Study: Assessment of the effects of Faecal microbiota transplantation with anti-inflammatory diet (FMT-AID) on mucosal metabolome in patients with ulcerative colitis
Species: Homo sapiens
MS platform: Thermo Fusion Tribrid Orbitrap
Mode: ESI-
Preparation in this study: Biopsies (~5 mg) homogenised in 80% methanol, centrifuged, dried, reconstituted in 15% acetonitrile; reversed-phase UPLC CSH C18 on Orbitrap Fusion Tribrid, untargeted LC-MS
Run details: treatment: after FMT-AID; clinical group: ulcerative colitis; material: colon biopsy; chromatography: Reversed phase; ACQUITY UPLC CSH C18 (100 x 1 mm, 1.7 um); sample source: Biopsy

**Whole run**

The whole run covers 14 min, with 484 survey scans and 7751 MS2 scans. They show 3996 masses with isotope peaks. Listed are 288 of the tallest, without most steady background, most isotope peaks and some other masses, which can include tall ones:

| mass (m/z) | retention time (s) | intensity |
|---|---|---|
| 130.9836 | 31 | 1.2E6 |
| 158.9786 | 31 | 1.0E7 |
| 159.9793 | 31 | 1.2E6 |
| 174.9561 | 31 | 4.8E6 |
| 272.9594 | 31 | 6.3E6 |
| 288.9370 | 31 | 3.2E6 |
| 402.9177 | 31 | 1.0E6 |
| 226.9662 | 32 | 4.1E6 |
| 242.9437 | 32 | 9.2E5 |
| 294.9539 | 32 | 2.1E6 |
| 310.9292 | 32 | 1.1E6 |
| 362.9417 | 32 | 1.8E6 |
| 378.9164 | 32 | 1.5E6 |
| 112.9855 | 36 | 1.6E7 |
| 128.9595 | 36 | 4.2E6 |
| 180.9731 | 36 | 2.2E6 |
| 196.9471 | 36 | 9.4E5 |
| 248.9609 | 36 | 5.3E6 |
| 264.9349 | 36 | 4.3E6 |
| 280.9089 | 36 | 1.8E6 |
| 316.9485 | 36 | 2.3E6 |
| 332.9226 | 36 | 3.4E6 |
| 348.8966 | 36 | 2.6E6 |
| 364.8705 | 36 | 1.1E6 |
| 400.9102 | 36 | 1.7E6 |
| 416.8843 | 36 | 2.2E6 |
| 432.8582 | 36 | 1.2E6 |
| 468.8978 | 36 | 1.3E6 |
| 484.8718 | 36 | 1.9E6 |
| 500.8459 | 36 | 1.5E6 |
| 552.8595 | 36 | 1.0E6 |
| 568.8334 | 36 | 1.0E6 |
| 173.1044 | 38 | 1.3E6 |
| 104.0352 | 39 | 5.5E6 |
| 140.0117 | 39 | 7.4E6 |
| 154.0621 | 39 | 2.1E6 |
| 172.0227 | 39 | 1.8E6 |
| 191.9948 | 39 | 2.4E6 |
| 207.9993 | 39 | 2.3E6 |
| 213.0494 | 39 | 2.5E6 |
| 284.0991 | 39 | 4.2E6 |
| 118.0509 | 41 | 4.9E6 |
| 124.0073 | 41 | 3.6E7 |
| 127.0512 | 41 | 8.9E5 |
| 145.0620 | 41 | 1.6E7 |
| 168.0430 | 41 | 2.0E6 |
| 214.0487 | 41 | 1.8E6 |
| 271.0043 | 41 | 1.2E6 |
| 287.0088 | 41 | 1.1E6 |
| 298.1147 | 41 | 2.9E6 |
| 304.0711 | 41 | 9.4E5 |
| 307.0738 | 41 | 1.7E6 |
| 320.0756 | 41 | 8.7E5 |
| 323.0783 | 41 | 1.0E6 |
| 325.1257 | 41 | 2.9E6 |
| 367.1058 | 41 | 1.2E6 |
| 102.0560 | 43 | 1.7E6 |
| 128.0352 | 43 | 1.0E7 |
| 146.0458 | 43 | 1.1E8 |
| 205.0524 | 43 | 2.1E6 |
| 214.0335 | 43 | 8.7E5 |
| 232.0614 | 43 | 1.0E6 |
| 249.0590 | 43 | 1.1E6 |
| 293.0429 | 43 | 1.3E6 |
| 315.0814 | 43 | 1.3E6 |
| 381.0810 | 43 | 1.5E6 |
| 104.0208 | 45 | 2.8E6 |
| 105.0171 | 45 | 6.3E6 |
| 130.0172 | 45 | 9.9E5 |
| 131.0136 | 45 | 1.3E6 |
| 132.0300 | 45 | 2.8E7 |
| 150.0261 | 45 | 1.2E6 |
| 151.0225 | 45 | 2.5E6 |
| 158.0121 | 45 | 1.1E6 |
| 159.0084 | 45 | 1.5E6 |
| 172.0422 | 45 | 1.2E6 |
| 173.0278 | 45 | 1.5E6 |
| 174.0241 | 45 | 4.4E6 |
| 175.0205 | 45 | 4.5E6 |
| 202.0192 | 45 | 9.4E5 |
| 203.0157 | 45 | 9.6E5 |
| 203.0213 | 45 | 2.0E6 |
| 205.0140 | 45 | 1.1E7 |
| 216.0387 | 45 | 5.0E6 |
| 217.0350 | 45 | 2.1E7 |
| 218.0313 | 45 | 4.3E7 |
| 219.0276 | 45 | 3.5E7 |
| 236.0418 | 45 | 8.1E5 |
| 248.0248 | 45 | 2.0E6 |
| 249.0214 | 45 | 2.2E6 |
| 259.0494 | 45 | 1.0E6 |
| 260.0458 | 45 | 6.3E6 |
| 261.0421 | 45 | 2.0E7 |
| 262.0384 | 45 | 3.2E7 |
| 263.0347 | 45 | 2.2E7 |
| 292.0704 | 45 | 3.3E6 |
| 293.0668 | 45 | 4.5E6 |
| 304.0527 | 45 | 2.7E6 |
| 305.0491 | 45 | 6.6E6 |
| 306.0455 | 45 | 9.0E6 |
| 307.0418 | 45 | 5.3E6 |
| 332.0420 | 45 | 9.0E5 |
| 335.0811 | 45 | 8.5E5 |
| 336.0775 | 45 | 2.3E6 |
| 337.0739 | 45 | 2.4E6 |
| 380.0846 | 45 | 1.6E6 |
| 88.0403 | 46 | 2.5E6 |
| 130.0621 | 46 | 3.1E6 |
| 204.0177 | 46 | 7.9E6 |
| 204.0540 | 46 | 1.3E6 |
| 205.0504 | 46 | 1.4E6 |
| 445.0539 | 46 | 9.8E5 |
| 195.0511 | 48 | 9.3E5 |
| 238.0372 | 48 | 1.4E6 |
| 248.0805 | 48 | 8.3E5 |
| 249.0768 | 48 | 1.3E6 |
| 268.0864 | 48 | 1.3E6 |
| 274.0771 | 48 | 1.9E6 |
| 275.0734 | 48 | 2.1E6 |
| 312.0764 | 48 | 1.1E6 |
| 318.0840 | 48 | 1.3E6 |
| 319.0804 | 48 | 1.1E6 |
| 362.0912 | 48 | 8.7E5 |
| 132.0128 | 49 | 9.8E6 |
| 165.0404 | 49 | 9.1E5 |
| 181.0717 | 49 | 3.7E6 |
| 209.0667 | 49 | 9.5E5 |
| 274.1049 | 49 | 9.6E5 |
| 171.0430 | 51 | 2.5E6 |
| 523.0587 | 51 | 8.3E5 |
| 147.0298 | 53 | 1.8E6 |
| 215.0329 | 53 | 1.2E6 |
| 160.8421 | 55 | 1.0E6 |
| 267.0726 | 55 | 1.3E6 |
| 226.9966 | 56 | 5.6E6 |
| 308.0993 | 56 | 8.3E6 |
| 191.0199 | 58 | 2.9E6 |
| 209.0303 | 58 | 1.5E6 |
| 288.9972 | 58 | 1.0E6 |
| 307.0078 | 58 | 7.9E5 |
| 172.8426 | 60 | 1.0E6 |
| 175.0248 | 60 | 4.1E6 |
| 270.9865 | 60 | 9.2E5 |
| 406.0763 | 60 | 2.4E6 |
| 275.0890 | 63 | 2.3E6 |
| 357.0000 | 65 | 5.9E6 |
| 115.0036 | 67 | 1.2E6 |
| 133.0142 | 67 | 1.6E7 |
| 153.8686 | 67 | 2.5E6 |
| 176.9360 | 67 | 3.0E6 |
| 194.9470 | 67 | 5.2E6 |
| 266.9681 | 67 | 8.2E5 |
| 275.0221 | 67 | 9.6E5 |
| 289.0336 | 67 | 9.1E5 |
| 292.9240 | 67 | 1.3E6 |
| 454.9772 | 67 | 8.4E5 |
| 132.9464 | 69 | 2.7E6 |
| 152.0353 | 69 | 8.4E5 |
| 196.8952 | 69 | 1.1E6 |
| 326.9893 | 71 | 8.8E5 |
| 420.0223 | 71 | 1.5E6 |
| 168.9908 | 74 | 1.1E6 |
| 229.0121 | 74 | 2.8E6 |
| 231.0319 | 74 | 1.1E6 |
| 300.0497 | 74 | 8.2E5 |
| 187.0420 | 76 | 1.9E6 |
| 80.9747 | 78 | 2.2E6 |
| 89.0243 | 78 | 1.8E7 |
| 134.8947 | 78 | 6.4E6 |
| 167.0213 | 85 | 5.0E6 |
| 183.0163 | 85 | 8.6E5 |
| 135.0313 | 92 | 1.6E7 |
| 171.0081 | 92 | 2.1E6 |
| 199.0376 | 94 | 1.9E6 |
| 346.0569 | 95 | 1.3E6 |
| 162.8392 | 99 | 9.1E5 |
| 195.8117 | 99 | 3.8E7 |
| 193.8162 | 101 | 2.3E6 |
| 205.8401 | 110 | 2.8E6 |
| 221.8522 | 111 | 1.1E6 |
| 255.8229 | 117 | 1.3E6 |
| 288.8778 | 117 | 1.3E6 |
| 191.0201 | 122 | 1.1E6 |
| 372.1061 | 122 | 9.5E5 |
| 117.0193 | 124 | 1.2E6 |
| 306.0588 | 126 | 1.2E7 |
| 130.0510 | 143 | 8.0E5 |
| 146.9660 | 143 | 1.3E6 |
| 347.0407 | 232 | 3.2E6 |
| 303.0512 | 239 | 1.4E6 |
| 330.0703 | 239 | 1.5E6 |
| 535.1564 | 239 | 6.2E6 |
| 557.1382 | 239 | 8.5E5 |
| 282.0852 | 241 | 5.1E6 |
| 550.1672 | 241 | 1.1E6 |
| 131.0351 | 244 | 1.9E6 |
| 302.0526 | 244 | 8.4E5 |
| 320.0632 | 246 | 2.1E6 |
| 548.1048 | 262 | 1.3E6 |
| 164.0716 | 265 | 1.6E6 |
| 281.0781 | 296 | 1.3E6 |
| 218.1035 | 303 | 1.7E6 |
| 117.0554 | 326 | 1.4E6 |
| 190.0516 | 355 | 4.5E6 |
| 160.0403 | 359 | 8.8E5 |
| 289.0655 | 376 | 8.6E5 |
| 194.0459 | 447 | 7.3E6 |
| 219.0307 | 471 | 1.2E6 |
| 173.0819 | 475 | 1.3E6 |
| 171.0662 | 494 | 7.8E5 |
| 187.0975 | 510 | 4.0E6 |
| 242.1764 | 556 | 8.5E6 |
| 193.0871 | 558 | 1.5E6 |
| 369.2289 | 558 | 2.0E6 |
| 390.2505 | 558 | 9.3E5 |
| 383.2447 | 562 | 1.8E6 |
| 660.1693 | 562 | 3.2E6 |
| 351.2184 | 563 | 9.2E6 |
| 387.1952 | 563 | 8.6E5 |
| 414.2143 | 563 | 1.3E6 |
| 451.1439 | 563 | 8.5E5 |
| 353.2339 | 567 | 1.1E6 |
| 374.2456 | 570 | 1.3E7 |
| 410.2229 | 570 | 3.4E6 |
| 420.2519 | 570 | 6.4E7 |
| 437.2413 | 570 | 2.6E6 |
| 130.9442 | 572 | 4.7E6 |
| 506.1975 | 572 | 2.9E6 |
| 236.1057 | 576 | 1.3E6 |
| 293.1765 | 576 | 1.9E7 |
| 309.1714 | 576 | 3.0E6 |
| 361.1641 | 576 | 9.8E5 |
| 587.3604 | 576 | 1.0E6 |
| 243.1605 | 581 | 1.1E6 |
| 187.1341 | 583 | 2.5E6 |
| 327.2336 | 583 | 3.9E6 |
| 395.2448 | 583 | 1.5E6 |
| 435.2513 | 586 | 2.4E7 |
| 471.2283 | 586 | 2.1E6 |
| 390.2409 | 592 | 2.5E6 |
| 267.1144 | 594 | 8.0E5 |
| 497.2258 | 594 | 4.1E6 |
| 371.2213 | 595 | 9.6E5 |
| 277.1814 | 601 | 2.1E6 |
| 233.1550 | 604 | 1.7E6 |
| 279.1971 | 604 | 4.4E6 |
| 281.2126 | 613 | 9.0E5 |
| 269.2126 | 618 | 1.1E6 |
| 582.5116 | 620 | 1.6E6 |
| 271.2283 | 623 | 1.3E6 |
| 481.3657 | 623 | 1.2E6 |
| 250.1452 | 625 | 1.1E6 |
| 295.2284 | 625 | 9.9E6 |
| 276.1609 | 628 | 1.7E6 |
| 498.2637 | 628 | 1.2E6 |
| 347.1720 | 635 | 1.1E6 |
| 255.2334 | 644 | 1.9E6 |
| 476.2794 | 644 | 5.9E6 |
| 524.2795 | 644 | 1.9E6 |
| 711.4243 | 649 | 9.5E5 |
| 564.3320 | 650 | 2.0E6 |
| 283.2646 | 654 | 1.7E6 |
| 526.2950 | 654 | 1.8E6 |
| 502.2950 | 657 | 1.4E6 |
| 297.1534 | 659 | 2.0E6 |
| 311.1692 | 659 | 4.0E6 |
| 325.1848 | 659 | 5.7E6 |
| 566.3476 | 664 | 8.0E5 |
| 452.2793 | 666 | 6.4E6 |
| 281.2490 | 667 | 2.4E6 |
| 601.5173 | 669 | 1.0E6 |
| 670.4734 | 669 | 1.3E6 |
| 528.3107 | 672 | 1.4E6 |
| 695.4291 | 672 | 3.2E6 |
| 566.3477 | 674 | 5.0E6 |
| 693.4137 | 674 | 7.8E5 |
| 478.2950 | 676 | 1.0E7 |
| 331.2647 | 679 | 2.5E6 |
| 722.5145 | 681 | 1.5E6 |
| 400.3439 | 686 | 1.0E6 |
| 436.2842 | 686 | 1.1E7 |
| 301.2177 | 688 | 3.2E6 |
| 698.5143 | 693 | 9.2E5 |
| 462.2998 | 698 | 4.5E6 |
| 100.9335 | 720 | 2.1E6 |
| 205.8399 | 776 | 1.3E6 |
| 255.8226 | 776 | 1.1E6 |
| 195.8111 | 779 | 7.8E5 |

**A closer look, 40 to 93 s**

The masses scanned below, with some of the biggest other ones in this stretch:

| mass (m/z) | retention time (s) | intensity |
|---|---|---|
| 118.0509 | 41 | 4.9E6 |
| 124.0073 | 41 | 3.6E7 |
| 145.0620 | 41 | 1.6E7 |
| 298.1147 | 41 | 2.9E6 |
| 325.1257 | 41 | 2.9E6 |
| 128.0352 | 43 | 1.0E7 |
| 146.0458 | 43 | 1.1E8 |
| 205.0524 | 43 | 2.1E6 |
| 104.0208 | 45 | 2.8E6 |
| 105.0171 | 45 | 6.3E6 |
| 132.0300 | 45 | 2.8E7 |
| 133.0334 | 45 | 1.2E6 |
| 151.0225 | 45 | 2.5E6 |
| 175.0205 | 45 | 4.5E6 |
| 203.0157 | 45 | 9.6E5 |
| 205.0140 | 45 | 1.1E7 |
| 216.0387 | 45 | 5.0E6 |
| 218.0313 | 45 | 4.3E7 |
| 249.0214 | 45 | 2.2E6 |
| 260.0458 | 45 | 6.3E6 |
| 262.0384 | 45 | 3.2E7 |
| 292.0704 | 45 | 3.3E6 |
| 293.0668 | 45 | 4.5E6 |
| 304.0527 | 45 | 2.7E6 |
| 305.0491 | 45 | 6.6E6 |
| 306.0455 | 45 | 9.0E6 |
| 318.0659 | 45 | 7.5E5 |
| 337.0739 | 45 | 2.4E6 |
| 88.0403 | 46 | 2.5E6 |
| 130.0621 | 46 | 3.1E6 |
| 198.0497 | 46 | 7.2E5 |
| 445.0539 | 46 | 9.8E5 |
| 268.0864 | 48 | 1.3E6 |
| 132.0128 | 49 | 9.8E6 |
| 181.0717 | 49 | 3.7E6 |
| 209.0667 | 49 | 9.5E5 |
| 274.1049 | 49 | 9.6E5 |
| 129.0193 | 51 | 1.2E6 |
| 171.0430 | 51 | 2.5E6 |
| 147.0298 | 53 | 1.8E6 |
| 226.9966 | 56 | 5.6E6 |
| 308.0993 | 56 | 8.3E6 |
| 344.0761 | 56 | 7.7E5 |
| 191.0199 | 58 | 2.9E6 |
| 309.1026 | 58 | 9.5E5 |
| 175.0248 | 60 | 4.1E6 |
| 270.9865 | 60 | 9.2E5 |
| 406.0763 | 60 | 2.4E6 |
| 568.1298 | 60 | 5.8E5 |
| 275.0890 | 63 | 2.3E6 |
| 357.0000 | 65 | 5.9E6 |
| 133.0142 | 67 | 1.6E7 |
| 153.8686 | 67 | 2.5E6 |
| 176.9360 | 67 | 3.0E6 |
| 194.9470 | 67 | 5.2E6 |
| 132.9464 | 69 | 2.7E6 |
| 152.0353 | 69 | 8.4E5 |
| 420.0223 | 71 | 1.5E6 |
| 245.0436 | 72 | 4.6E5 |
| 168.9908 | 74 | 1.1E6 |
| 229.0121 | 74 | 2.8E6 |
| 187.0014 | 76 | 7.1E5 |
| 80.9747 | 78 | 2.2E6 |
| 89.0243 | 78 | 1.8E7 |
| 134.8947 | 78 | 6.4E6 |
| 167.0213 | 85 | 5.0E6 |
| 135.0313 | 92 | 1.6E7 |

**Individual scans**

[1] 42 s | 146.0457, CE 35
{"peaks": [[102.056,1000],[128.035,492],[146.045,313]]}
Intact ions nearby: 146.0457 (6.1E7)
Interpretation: Peaks explained: 128.035 C5H6NO3-, 102.056 C4H8NO2-. C5H9NO4, seen as [M-H]-; assigned to glutamic acid, NC(CCC(=O)O)C(=O)O. Likely class: Carboxylic acids and derivatives.
Structure candidates for C5H9NO4 [M-H]-, most likely first:
  glutamic acid, NC(CCC(=O)O)C(=O)O 0.96
  something else 0.04

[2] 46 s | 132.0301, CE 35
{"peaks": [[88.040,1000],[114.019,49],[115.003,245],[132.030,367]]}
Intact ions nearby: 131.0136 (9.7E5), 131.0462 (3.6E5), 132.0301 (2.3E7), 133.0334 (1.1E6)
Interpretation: Likely Aspartic acid, NC(CC(=O)O)C(=O)O (C4H7NO4, [M-H]-). Likely class: Carboxylic acids and derivatives. A better scan would help confirm this.
Structure candidates for C4H7NO4 [M-H]-, most likely first:
  Aspartic acid, NC(CC(=O)O)C(=O)O 0.90
  something else 0.10

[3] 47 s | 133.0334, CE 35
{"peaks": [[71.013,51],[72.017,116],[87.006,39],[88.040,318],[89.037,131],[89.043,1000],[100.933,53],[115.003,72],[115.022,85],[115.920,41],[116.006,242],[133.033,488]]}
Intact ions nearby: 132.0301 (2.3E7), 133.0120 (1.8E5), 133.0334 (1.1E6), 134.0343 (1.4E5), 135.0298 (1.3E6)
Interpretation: Assigned product ions: 115.022 C5H7OS-, 89.043 C4H9S-, 71.013 C3H3O2-. Tentative composition C5H9O2S-.

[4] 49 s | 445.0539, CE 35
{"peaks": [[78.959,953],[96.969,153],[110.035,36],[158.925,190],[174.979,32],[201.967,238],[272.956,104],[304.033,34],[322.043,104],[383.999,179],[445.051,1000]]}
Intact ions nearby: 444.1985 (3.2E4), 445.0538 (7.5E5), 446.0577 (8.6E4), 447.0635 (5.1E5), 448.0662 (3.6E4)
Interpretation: [M-H]- of Cdp-ethanolamine (C11H20N4O11P2); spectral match. C1(n2ccc(N)nc2=O)OC(COP(=O)(O)OP(=O)(O)OCCN)C(O)C1O. (Nucleosides, nucleotides, and analogues > Pyrimidine nucleotides)

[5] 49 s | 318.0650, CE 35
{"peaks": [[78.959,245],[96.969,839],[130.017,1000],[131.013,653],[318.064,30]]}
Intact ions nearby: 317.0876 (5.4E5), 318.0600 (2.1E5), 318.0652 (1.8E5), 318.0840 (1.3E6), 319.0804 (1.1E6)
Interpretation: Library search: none. Tentative formulas, best first: C15H13ClN3O3-, score 0.20. The spectrum may be mixed.

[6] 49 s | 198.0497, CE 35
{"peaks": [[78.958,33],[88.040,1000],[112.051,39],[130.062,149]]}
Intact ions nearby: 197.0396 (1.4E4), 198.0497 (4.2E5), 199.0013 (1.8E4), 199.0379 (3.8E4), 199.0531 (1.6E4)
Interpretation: Likely formula C4H9N3O2 ([M-H+HCOONa]-, ion C5H9N3NaO4-). This ion alone may not settle the call.

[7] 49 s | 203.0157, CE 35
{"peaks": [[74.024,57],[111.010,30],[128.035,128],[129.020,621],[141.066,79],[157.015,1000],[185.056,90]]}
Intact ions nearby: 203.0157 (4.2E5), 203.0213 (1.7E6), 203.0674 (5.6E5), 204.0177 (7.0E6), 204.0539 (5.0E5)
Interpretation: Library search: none. No formula scored well. The spectrum may be mixed.

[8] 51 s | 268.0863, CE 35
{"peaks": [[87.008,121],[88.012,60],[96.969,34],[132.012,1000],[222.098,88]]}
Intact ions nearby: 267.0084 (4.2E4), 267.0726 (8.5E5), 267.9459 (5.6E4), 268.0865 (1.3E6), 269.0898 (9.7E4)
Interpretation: Tentative composition C9H18NO6S-.

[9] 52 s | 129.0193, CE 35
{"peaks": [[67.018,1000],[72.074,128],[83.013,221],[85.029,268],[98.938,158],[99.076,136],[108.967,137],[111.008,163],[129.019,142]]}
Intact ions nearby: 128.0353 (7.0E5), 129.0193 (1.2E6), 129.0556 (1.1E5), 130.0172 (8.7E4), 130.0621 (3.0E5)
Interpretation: Composition C5H5O4-; not identified further.

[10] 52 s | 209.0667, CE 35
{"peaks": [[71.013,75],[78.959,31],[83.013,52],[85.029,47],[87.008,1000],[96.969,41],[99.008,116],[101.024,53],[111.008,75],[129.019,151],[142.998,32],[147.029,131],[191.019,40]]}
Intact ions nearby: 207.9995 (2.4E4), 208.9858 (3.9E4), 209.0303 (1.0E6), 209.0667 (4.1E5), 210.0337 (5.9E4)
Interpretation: Assigned ions: 129.019 C5H5O4-, 87.008 C3H3O3-. Composition C7H13O7-; not identified further.

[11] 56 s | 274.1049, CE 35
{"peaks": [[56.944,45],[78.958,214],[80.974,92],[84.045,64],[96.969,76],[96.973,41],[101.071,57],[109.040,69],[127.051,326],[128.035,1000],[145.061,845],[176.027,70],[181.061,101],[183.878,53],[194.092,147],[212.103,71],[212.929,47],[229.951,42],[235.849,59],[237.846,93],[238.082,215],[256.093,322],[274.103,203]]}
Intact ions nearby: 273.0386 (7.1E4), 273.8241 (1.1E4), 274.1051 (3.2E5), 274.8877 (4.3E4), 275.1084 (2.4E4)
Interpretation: Composition C10H16N3O6-; not identified further. Likely class: Carboxylic acids and derivatives.

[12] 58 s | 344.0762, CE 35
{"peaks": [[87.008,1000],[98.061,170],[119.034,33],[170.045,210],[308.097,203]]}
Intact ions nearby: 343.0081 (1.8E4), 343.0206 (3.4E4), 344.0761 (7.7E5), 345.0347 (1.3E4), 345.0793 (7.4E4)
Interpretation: Peaks explained: 308.097 C11H18NO9-, 170.045 C7H8NO4-, 98.061 C5H8NO-, 87.008 C3H3O3-. Likely Aceneuramic acid, CC(=O)NC(C(O)CC(=O)C(=O)O)C(O)C(O)C(O)CO or a close isomer (C11H19NO9, [M+Cl]-). Likely class: Organooxygen compounds.

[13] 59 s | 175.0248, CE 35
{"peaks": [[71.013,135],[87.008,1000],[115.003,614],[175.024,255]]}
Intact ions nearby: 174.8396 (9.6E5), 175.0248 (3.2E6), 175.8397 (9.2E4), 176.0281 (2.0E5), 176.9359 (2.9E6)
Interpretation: Composition C6H7O6-; not identified further. Likely class: Dihydrofurans.

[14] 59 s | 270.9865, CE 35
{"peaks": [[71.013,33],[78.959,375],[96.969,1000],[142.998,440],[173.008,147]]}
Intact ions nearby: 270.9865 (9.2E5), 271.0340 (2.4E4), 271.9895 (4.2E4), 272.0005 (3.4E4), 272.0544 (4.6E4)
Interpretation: Likely formula C6H9O10P ([M-H]-, ion C6H8O10P-).
Structure candidates for C6H9O10P [M-H]-, most likely first:
  O=C1OC(C(O)(CO)OP(=O)(O)O)C(O)=C1O 0.10
  O=C1OC(C(O)CO)C(O)=C1OOP(=O)(O)O 0.05
  O=C1OC(CO)(C(O)OP(=O)(O)O)C(O)=C1O (in silico) 0.05
  O=C1OC(OP(=O)(O)O)(C(O)CO)C(O)=C1O (in silico) 0.03
  something else 0.77

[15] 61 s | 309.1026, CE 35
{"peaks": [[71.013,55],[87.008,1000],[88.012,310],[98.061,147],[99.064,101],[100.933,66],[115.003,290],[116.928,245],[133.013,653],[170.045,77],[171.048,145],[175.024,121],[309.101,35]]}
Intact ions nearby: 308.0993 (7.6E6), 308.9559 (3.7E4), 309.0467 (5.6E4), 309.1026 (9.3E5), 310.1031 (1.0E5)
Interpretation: Likely N-acetylneuraminate, CC(=O)NC1C(O)CC(O)(C(=O)O)OC1C(O)C(O)CO (C11H19NO9, [M-H]-). Likely class: Organooxygen compounds. What was isolated is the M+1 isotope of that ion.

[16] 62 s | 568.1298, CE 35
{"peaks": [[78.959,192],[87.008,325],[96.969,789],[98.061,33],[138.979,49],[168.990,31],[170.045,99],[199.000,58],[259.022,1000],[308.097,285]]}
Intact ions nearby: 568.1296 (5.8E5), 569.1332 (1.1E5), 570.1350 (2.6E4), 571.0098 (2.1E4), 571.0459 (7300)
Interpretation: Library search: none. Tentative formulas, best first: C17H31NO18P-, score 0.87. If right, neutral C17H32NO18P, [M-H]-.

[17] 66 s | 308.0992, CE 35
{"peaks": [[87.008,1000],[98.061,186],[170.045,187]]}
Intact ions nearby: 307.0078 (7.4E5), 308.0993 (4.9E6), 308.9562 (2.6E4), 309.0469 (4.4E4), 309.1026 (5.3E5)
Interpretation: Comes out with scan 12, and together they fit one molecule, C11H19NO9, as [M+Cl]- there and [M-H]- here. Going by this scan only: [M-H]- of N-acetylneuraminate (C11H19NO9); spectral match. CC(=O)NC1C(O)CC(O)(C(=O)O)OC1C(O)C(O)CO Ambiguous: Aceneuramic acid (CC(=O)NC(C(O)CC(=O)C(=O)O)C(O)C(O)C(O)CO) fits too. (Organooxygen compounds)

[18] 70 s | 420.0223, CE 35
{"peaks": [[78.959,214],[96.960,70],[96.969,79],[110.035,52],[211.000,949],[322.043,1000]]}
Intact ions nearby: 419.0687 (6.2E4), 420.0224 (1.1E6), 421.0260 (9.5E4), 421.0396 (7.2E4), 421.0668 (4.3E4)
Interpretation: Peaks explained: 322.043 C9H13N3O8P-, 211.000 C5H8O7P-. Level 4: C9H17N3O12P2 | [M-H]-.

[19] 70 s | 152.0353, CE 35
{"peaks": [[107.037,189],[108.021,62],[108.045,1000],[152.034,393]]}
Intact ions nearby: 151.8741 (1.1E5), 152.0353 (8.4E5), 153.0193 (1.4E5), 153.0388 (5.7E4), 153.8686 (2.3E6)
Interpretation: Likely formula C7H7NO3 ([M-H]-, ion C7H6NO3-). Likely class: Benzene and substituted derivatives.
Structure candidates for C7H7NO3 [M-H]-, most likely first:
  5-Aminosalicylic acid, Nc1ccc(O)c(C(=O)O)c1 0.23
  2-Amino-5-hydroxybenzoic acid, Nc1ccc(O)cc1C(=O)O 0.14
  something else 0.63

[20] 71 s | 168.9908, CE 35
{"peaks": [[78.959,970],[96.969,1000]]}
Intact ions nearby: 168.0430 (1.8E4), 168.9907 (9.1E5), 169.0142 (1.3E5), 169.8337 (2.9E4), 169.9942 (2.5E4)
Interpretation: Assigned product ions: 96.969 H2O4P-, 78.959 O3P-. Likely formula C3H7O6P ([M-H]-, ion C3H6O6P-).
Structure candidates for C3H7O6P [M-H]-, most likely first:
  Glyceraldehyde 3-phosphate, O=CC(O)COP(=O)(O)O 0.21
  2-phosphonooxypropanoic acid, CC(OP(=O)(O)O)C(=O)O 0.04
  something else 0.75

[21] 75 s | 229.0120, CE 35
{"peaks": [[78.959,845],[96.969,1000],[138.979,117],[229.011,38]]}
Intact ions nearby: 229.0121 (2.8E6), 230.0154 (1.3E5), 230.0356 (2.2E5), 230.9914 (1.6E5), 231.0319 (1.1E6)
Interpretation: Composition C5H10O8P-; not identified further.

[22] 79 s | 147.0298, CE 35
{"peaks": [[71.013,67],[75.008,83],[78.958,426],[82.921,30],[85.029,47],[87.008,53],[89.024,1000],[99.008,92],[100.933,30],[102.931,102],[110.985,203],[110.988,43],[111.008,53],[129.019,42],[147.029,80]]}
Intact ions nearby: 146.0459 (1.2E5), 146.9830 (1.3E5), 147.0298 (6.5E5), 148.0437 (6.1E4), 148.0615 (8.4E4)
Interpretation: Assigned ions: 99.008 C4H3O3-, 89.024 C3H5O3-, 75.008 C2H3O3-. Composition C5H7O5-; not identified further.

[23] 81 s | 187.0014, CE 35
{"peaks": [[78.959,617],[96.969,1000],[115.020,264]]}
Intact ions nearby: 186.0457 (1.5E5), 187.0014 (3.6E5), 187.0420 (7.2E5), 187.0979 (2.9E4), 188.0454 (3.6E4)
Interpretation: Fragments: 96.969 H2O4P-, 78.959 O3P-. Likely formula C3H9O7P ([M-H]-, ion C3H8O7P-). Likely class: Organic phosphoric acids and derivatives.
Structure candidates for C3H9O7P [M-H]-, most likely first:
  [(2R)-2,3,3-trihydroxypropyl] dihydrogen phosphate, O=P(O)(O)OCC(O)C(O)O 0.32
  1,2,3-trihydroxypropyl dihydrogen phosphate, O=P(O)(O)OC(O)C(O)CO 0.11
  2,2,3-trihydroxypropyl dihydrogen phosphate, O=P(O)(O)OCC(O)(O)CO 0.06
  CC(O)C(O)(O)OP(=O)(O)O (in silico) 0.03
  something else 0.48

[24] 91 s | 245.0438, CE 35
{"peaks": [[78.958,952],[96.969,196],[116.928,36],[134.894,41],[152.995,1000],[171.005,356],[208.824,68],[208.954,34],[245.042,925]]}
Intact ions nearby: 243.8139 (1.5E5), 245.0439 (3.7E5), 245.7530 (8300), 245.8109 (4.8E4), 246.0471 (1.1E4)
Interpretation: Composition C6H14O8P-; not identified further.

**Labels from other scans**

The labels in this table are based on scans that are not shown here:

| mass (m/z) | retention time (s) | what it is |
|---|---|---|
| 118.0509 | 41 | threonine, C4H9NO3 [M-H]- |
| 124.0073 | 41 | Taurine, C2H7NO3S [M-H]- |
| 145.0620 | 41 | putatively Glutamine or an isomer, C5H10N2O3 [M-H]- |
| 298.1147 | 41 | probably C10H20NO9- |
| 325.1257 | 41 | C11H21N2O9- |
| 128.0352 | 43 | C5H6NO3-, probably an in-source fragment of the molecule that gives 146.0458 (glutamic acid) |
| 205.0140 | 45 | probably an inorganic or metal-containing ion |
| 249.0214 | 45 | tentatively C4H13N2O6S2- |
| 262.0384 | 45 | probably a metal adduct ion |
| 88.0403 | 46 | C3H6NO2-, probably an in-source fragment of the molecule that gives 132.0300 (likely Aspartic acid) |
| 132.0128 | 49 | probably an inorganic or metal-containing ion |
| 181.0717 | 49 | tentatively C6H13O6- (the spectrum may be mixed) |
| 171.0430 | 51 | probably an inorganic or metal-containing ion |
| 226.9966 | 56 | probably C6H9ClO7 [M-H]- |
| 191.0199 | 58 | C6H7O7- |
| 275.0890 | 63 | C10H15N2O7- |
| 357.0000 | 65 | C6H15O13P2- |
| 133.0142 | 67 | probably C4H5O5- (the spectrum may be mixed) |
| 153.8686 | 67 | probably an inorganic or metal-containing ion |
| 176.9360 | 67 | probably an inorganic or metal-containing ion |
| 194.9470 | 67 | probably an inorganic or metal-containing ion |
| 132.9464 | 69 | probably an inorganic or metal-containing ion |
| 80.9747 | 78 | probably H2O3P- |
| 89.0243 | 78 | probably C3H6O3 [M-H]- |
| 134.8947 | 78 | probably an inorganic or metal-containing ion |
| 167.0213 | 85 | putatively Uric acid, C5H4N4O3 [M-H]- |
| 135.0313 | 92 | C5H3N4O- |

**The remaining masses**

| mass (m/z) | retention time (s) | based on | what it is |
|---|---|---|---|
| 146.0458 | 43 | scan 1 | glutamic acid, C5H9NO4 [M-H]- |
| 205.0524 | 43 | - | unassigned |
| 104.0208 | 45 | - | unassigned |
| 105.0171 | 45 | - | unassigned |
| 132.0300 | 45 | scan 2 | likely Aspartic acid, C4H7NO4 [M-H]- |
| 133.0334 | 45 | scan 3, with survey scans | probably an isotope peak of 132.0300, and not the ion that its scan alone suggests |
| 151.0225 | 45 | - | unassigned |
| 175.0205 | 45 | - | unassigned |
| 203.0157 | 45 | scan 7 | unassigned |
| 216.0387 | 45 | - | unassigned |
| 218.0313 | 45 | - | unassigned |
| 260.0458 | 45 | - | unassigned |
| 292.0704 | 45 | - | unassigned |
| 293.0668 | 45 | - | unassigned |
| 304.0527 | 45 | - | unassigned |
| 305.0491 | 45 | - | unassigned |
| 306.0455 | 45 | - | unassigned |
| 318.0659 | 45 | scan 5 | unassigned |
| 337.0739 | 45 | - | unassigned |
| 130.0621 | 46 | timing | probably [M-H]- of the molecule that gives 198.0497 (C4H9N3O2) |
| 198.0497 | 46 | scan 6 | probably C4H9N3O2 [M-H+HCOONa]- |
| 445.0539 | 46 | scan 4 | putatively Cdp-ethanolamine, C11H20N4O11P2 [M-H]- |
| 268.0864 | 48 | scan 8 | tentatively C9H18NO6S- |
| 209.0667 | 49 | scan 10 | C7H13O7- |
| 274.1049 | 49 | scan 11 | C10H16N3O6- |
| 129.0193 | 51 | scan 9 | C5H5O4- |
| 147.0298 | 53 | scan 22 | C5H7O5- |
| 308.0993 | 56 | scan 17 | putatively N-acetylneuraminate or an isomer, C11H19NO9 [M-H]- |
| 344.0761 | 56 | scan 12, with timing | likely Aceneuramic acid or an isomer, C11H19NO9 [M+Cl]-, though it may just be [M+Cl]- of the molecule that gives 308.0993 (putatively N-acetylneuraminate or an isomer) |
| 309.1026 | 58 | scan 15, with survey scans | probably an isotope peak of 308.0993 |
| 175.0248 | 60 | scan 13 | C6H7O6- |
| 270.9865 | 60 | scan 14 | probably C6H9O10P [M-H]- |
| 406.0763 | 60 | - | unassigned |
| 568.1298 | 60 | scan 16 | unassigned |
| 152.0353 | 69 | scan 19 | probably C7H7NO3 [M-H]- |
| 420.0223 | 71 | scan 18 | probably C9H17N3O12P2 [M-H]- |
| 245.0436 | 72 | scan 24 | C6H14O8P- |
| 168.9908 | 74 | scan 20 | probably C3H7O6P [M-H]- |
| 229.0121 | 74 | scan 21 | C5H10O8P- |
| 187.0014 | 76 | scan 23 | probably C3H9O7P [M-H]- |

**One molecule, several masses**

- At 43 s, 2 masses probably come from one molecule, glutamic acid (C5H9NO4): 146.0458 [M-H]- and 128.0352 fragment.
- At 45 s, 2 masses probably come from one molecule, likely Aspartic acid (C4H7NO4): 132.0300 [M-H]- and 88.0403 fragment.
- At 46 s, 2 masses probably come from one molecule, C4H9N3O2: 198.0497 [M-H+HCOONa]- and 130.0621 [M-H]-.